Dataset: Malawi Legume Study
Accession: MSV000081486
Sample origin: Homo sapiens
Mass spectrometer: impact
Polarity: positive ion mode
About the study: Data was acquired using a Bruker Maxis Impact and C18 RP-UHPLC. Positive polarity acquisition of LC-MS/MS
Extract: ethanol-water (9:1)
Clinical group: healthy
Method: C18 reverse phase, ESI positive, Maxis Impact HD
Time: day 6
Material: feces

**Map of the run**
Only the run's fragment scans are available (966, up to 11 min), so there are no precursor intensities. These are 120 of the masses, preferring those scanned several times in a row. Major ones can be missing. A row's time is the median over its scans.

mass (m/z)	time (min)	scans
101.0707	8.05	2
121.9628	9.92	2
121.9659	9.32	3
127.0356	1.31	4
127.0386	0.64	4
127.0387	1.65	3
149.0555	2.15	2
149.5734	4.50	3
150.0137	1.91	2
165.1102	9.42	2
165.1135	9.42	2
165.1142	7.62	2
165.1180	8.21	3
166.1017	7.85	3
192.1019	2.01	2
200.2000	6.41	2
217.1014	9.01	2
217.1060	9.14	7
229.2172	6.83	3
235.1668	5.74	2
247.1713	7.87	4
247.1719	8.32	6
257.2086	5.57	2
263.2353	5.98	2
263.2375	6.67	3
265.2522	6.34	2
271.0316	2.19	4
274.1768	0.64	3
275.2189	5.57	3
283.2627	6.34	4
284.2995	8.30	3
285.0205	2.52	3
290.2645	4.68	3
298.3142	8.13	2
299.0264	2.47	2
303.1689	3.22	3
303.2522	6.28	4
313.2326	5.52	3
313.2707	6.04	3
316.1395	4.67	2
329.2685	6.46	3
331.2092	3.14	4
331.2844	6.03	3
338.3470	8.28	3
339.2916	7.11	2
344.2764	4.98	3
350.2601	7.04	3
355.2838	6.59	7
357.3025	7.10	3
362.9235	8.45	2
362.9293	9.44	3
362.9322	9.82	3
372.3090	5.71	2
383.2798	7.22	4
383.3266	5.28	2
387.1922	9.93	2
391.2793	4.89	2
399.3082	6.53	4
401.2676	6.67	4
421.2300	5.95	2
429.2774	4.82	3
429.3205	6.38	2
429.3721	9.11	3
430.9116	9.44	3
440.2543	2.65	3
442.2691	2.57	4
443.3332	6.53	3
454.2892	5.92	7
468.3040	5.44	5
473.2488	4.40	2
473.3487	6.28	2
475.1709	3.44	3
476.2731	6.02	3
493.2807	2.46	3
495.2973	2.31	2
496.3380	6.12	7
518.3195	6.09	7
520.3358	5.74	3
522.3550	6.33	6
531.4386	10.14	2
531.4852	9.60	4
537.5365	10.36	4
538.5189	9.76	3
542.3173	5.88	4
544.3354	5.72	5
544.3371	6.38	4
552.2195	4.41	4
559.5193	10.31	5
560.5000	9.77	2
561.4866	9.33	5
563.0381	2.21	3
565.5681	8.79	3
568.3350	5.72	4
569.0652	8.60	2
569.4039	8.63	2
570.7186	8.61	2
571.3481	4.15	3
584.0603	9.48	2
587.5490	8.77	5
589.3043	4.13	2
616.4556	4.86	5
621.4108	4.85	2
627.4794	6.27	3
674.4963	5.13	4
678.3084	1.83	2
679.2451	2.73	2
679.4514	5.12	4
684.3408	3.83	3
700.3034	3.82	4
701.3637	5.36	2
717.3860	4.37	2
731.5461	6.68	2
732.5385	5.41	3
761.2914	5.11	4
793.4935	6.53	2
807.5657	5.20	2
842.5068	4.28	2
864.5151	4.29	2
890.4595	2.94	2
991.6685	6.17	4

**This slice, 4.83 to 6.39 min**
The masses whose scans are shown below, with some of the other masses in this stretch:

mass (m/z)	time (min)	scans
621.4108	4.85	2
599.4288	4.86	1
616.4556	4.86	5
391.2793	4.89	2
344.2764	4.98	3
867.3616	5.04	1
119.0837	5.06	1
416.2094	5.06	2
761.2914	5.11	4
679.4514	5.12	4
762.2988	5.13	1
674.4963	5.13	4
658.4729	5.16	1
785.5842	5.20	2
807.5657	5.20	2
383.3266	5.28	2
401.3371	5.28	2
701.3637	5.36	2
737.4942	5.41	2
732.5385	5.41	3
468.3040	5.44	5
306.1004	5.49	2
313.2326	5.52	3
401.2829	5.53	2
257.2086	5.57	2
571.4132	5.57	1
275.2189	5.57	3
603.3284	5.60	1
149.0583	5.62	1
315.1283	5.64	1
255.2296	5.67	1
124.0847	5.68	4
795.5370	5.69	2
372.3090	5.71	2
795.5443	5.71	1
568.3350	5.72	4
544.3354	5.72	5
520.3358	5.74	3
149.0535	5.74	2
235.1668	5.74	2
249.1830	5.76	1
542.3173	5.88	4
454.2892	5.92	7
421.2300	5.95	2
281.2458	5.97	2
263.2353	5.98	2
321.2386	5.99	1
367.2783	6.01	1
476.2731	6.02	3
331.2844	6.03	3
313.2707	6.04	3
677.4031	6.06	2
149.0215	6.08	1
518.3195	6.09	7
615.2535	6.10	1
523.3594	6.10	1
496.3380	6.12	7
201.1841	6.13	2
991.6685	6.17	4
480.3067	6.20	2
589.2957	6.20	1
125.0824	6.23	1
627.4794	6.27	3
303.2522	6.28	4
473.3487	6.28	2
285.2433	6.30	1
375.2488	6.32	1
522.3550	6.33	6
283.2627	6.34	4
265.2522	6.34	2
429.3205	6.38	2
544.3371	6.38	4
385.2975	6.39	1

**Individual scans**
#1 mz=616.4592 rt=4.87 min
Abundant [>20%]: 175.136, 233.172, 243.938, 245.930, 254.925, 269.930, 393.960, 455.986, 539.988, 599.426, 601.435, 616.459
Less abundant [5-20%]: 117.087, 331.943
Best ion formula, uncertain: C30H66NO11+. A better scan would help confirm this. Some main peaks are unassigned, so the spectrum may be mixed.

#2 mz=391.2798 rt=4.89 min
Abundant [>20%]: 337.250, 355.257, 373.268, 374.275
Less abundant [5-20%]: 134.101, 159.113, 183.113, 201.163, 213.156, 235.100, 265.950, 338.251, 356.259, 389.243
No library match. Candidate ion formulas, none certain: C19H39N2O6+ 0.65. Top candidate: [M+H]+ of C19H38N2O6. Under C19H39N2O6+: assigned product ions: 373.268 C19H37N2O5+, 355.257 C19H35N2O4+, 337.250 C19H33N2O3+, 201.163 C15H21+, 183.113 C9H15N2O2+, 159.113 C7H15N2O2+. Losses from the precursor: H2O to 373.268, 2 H2O to 355.257, 3 H2O to 337.250.

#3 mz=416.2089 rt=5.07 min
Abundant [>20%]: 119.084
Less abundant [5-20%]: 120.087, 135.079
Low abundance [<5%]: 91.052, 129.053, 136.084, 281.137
Best ion formula, uncertain: C23H30NO6+. A better scan would help confirm this. Some main peaks are unassigned, so the spectrum may be mixed.

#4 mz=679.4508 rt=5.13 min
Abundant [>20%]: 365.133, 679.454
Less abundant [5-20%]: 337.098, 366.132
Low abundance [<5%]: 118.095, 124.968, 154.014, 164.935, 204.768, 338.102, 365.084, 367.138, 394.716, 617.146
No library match. No confident formula. Fragments with one fitting formula: 154.014 C6H4NO4+.

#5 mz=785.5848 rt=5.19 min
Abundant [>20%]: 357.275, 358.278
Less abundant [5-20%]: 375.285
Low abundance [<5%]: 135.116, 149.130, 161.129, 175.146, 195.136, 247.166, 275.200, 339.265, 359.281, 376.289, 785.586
Best ion formula, uncertain: C48H79O8+. What was isolated is the M+2 isotope of that ion.

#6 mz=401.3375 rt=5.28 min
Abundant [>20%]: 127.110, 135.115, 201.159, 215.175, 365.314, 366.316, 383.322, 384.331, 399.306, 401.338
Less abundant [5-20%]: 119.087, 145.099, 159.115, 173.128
Best ion formula, uncertain: C22H45N2O4+. A better scan would help confirm this.

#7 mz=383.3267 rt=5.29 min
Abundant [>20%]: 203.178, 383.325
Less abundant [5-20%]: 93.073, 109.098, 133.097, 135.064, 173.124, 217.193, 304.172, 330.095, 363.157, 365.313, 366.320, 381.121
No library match. No confident formula.

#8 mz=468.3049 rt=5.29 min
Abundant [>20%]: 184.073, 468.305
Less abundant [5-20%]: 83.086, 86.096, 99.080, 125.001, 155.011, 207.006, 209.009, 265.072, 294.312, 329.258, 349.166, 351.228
Best ion formula, uncertain: C22H47NO7P+. A better scan would help confirm this.
Peak assignments: m/z 468.305 C22H47NO7P+ (precursor); m/z 351.228 C17H36O5P+; m/z 207.006 C6H8O6P+; m/z 184.073 C5H15NO4P+; m/z 155.011 C3H8O5P+; m/z 125.001 C2H6O4P+; m/z 99.080 C6H11O+; m/z 86.096 C5H12N+; m/z 83.086 C6H11+

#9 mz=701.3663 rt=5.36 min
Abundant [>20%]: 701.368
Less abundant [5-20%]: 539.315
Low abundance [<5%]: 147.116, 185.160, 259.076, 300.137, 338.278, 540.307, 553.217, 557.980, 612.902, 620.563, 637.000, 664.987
Best ion formula, uncertain: C33H58NaO14+. A better scan would help confirm this.

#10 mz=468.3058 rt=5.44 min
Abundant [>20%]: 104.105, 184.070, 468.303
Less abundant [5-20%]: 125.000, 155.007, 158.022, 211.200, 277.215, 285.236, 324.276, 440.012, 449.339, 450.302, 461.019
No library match. No confident formula.

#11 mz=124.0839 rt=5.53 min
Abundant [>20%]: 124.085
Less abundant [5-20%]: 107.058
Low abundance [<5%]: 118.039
Best ion formula, uncertain: C4H11N3Na+. A better scan would help confirm this.
Peak assignments: m/z 124.085 C4H11N3Na+ (precursor); m/z 107.058 C4H8N2Na+ (loss of NH3)

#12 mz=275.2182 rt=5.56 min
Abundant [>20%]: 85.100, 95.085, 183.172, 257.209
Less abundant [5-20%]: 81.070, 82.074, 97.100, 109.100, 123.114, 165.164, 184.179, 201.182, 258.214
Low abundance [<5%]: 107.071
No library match. No confident formula.

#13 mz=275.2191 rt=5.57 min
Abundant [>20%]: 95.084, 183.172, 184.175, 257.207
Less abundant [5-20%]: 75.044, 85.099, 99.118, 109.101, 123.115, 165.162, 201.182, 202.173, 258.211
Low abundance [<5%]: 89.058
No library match. No confident formula. Losses from the precursor: H2O to 257.207. Fragments with one fitting formula: 75.044 C3H7O2+.

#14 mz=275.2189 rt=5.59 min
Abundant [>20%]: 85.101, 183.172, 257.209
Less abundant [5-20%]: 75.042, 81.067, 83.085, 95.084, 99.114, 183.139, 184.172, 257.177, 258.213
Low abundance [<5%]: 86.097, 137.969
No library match. No confident formula. Losses from the precursor: H2O to 257.209. Fragments with one fitting formula: 83.085 C6H11+.

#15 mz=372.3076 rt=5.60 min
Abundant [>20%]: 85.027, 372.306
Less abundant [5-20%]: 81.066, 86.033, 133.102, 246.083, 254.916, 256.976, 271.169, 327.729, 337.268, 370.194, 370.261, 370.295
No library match. No confident formula. Fragments with one fitting formula: 133.102 C10H13+.

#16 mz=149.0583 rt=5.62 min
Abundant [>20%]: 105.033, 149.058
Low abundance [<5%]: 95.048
Best ion formula, uncertain: C7H10NaO2+. A better scan would help confirm this.

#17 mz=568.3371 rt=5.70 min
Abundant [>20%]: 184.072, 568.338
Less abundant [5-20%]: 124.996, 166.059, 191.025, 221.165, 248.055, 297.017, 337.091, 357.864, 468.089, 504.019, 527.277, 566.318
Best ion formula, uncertain: C30H51NO7P+.

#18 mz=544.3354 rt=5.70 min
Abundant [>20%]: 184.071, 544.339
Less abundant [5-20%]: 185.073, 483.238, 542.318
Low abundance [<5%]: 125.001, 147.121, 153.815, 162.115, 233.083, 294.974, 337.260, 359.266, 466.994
The ion is C28H51NO7P+. A better scan would help confirm this.

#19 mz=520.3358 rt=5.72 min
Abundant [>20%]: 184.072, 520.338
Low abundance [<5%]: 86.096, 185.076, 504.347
Best ion formula, uncertain: C26H51NO7P+. A better scan would help confirm this.

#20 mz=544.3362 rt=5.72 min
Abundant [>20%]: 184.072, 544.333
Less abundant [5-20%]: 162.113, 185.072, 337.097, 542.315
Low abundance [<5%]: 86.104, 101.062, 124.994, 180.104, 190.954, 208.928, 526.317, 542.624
The ion is C28H51NO7P+. A better scan would help confirm this.
Peak assignments: m/z 162.113 C7H16NO3+

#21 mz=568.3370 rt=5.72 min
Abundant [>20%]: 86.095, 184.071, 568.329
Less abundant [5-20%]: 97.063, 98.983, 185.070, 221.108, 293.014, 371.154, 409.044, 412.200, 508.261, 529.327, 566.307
Best ion formula, uncertain: C30H51NO7P+.

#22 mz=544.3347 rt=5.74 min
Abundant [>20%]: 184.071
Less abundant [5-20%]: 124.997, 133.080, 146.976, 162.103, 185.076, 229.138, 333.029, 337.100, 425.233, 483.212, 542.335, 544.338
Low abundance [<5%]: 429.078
Best ion formula, uncertain: C26H52NNaO7P+. This ion alone may not settle the call.

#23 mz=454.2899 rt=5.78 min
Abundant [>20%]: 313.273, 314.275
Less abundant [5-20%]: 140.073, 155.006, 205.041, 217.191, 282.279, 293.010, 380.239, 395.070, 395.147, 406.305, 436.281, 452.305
Best ion formula, uncertain: C21H45NO7P+. Likely class: Glycerophospholipids.
Peak assignments: m/z 436.281 C21H43NO6P+ (loss of H2O); m/z 313.273 C19H37O3+; m/z 282.279 C18H36NO+

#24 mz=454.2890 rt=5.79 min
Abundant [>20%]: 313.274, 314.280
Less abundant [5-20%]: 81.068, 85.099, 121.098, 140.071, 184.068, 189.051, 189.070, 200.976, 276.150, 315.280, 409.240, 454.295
The ion is C21H45NO7P+. Likely class: Glycerophospholipids. A better scan would help confirm this.
Peak assignments: m/z 454.295 C21H45NO7P+ (precursor); m/z 313.274 C19H37O3+; m/z 189.051 C4H14O6P+; m/z 140.071 C7H10NO2+

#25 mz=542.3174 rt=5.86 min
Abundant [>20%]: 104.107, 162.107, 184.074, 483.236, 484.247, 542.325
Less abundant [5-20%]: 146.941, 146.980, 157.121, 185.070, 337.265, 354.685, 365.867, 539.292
Best ion formula, uncertain: C26H50NNaO7P+. A better scan would help confirm this.
Peak assignments: m/z 542.325 C26H50NNaO7P+ (precursor); m/z 484.247 C22H40NNaO7P+ (loss of C4H10); m/z 104.107 C5H14NO+

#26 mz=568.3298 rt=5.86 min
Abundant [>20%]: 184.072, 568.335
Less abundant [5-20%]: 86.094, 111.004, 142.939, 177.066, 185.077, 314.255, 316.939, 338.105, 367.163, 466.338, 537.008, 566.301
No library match. No confident formula.

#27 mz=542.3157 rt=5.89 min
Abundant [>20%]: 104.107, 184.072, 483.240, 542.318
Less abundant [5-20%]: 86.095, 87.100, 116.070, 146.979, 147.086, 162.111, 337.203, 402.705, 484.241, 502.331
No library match. Candidate ion formulas, none certain: C28H48NO7S+ 0.32. Losses from the precursor: C3H9N to 483.240. Fragments with one fitting formula: 116.070 C5H10NO2+, 104.107 C5H14NO+, 86.095 C5H12N+. Often a marker: 104.107 (choline); isomers are possible.

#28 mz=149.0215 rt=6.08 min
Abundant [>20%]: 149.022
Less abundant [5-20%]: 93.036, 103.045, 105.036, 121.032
Best ion formula, uncertain: C6H6NaO3+. A better scan would help confirm this.

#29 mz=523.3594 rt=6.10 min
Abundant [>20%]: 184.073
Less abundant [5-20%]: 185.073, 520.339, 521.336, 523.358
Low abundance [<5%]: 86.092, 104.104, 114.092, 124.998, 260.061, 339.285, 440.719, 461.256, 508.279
The ion is C26H53NO7P+. Likely class: Glycerophospholipids. What was isolated is the M+1 isotope of that ion.

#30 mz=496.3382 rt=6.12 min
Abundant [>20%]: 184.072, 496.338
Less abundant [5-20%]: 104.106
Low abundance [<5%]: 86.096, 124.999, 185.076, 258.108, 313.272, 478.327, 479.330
Lipid: LPC 16:0 (C24H50NO7P, [M+H]+).
Peak assignments: m/z 496.338 C24H51NO7P+ (precursor); m/z 478.327 C24H49NO6P+ (loss of H2O); m/z 184.072 C5H15NO4P+; m/z 124.999 C2H6O4P+; m/z 104.106 C5H14NO+; m/z 86.096 C5H12N+

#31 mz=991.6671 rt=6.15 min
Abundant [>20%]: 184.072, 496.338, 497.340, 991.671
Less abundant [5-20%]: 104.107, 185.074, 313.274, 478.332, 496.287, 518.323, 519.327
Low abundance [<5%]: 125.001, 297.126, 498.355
Comes out with scan 30, and together they fit one molecule, C24H50NO7P, as [M+H]+ there and [2M+H]+ here. That would make the ion C48H101N2O14P2+.
Peak assignments: m/z 991.671 C48H101N2O14P2+ (precursor); m/z 313.274 C19H37O3+; m/z 104.107 C5H14NO+

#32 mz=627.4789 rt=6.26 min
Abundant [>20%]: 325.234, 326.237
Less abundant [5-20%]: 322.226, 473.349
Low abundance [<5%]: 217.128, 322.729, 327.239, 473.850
The ion is C34H68NaO8+. Likely class: Glycerolipids.
Peak assignments: m/z 325.234 C17H34NaO4+

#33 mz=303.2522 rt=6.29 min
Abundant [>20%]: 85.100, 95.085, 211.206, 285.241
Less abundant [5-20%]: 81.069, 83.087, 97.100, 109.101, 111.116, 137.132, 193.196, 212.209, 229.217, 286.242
MG 14:0, C17H34O4, [M+H]+ (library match). Class: monoacylglycerol.
Peak assignments: m/z 285.241 C17H33O3+ (loss of H2O); m/z 229.217 C14H29O2+ (loss of C3H6O2); m/z 211.206 C14H27O+ (loss of C3H8O3); m/z 193.196 C14H25+; m/z 137.132 C10H17+; m/z 111.116 C8H15+; m/z 109.101 C8H13+; m/z 97.100 C7H13+; m/z 95.085 C7H11+; m/z 85.100 C6H13+; m/z 83.087 C6H11+; m/z 81.069 C6H9+

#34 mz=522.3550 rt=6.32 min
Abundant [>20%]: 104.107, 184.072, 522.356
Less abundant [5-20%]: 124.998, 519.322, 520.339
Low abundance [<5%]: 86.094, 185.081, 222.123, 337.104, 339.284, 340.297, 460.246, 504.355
LPC 18:1, C26H52NO7P, [M+H]+; lysophosphatidylcholine by its class-specific fragments.
Peak assignments: m/z 522.356 C26H53NO7P+ (precursor); m/z 184.072 C5H15NO4P+; m/z 104.107 C5H14NO+

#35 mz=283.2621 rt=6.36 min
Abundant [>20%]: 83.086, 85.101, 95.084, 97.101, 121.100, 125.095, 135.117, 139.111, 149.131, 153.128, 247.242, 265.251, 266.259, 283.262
The ion is C18H35O2+.
Peak assignments: m/z 283.262 C18H35O2+ (precursor); m/z 265.251 C18H33O+ (loss of H2O); m/z 247.242 C18H31+ (loss of 2 H2O); m/z 153.128 C10H17O+; m/z 149.131 C11H17+; m/z 139.111 C9H15O+; m/z 135.117 C10H15+; m/z 125.095 C8H13O+; m/z 121.100 C9H13+; m/z 97.101 C7H13+; m/z 95.084 C7H11+; m/z 85.101 C6H13+; m/z 83.086 C6H11+

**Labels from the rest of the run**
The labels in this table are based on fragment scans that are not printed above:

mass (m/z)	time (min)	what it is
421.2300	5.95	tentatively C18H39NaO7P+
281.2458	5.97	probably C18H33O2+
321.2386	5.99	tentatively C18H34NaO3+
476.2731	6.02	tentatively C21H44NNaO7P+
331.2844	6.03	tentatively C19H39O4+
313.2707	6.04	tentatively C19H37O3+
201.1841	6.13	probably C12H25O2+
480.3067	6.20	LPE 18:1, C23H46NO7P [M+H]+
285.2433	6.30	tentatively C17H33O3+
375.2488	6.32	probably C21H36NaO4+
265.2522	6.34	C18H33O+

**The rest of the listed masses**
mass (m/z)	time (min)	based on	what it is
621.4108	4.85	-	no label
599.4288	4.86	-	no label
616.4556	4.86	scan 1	tentatively C30H66NO11+ (the spectrum may be mixed)
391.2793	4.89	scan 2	no label
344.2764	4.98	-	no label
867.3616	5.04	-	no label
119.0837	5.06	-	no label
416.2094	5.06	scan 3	tentatively C23H30NO6+ (the spectrum may be mixed)
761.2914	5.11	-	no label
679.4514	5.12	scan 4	no label
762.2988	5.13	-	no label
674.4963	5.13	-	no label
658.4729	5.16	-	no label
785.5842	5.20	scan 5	perhaps an isotope peak of C48H79O8+
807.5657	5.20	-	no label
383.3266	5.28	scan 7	no label
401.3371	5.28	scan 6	tentatively C22H45N2O4+
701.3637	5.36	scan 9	tentatively C33H58NaO14+
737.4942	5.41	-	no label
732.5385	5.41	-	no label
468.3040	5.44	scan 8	tentatively C22H47NO7P+
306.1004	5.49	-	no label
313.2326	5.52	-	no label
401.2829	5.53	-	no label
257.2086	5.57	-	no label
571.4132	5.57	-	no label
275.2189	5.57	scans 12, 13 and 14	no label
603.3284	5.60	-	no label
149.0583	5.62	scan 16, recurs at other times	tentatively C7H10NaO2+ (perhaps background, or a peak's tail)
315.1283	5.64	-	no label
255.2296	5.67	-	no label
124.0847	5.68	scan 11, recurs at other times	tentatively C4H11N3Na+ (perhaps background, or a peak's tail)
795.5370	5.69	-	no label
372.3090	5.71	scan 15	no label
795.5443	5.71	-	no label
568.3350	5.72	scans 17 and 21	tentatively C30H51NO7P+
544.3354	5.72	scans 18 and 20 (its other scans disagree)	probably C28H51NO7P+
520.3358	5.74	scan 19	tentatively C26H51NO7P+
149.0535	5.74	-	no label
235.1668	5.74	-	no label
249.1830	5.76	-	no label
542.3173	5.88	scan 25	tentatively C26H50NNaO7P+
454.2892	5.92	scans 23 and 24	tentatively C21H45NO7P+
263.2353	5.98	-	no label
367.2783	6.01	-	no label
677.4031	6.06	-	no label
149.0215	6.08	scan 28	tentatively C6H6NaO3+
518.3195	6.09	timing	probably [M+Na]+ of the molecule that gives 496.3380 (LPC 16:0)
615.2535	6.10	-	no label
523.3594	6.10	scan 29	perhaps an isotope peak of C26H53NO7P+
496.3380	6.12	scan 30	LPC 16:0, C24H50NO7P [M+H]+
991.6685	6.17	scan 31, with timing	probably [2M+H]+ of the molecule that gives 496.3380 (LPC 16:0)
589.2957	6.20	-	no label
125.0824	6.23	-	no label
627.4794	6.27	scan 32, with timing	probably [2M+Na]+ of the molecule that gives 303.2522 (putatively MG 14:0)
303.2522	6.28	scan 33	putatively MG 14:0, C17H34O4 [M+H]+
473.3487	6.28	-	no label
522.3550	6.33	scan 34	LPC 18:1, C26H52NO7P [M+H]+
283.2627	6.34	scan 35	C18H35O2+
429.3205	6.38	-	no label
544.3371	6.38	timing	probably [M+Na]+ of the molecule that gives 522.3550 (LPC 18:1)
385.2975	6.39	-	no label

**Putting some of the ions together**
- At 6.12 min, 3 masses probably come from one molecule, LPC 16:0 (C24H50NO7P): 496.3380 [M+H]+, 518.3195 [M+Na]+ and 991.6685 [2M+H]+.
- At 6.28 min, 2 masses probably come from one molecule, putatively MG 14:0 (C17H34O4): 303.2522 [M+H]+ and 627.4794 [2M+Na]+.
- At 6.33 min, 2 masses probably come from one molecule, LPC 18:1 (C26H52NO7P): 522.3550 [M+H]+ and 544.3371 [M+Na]+.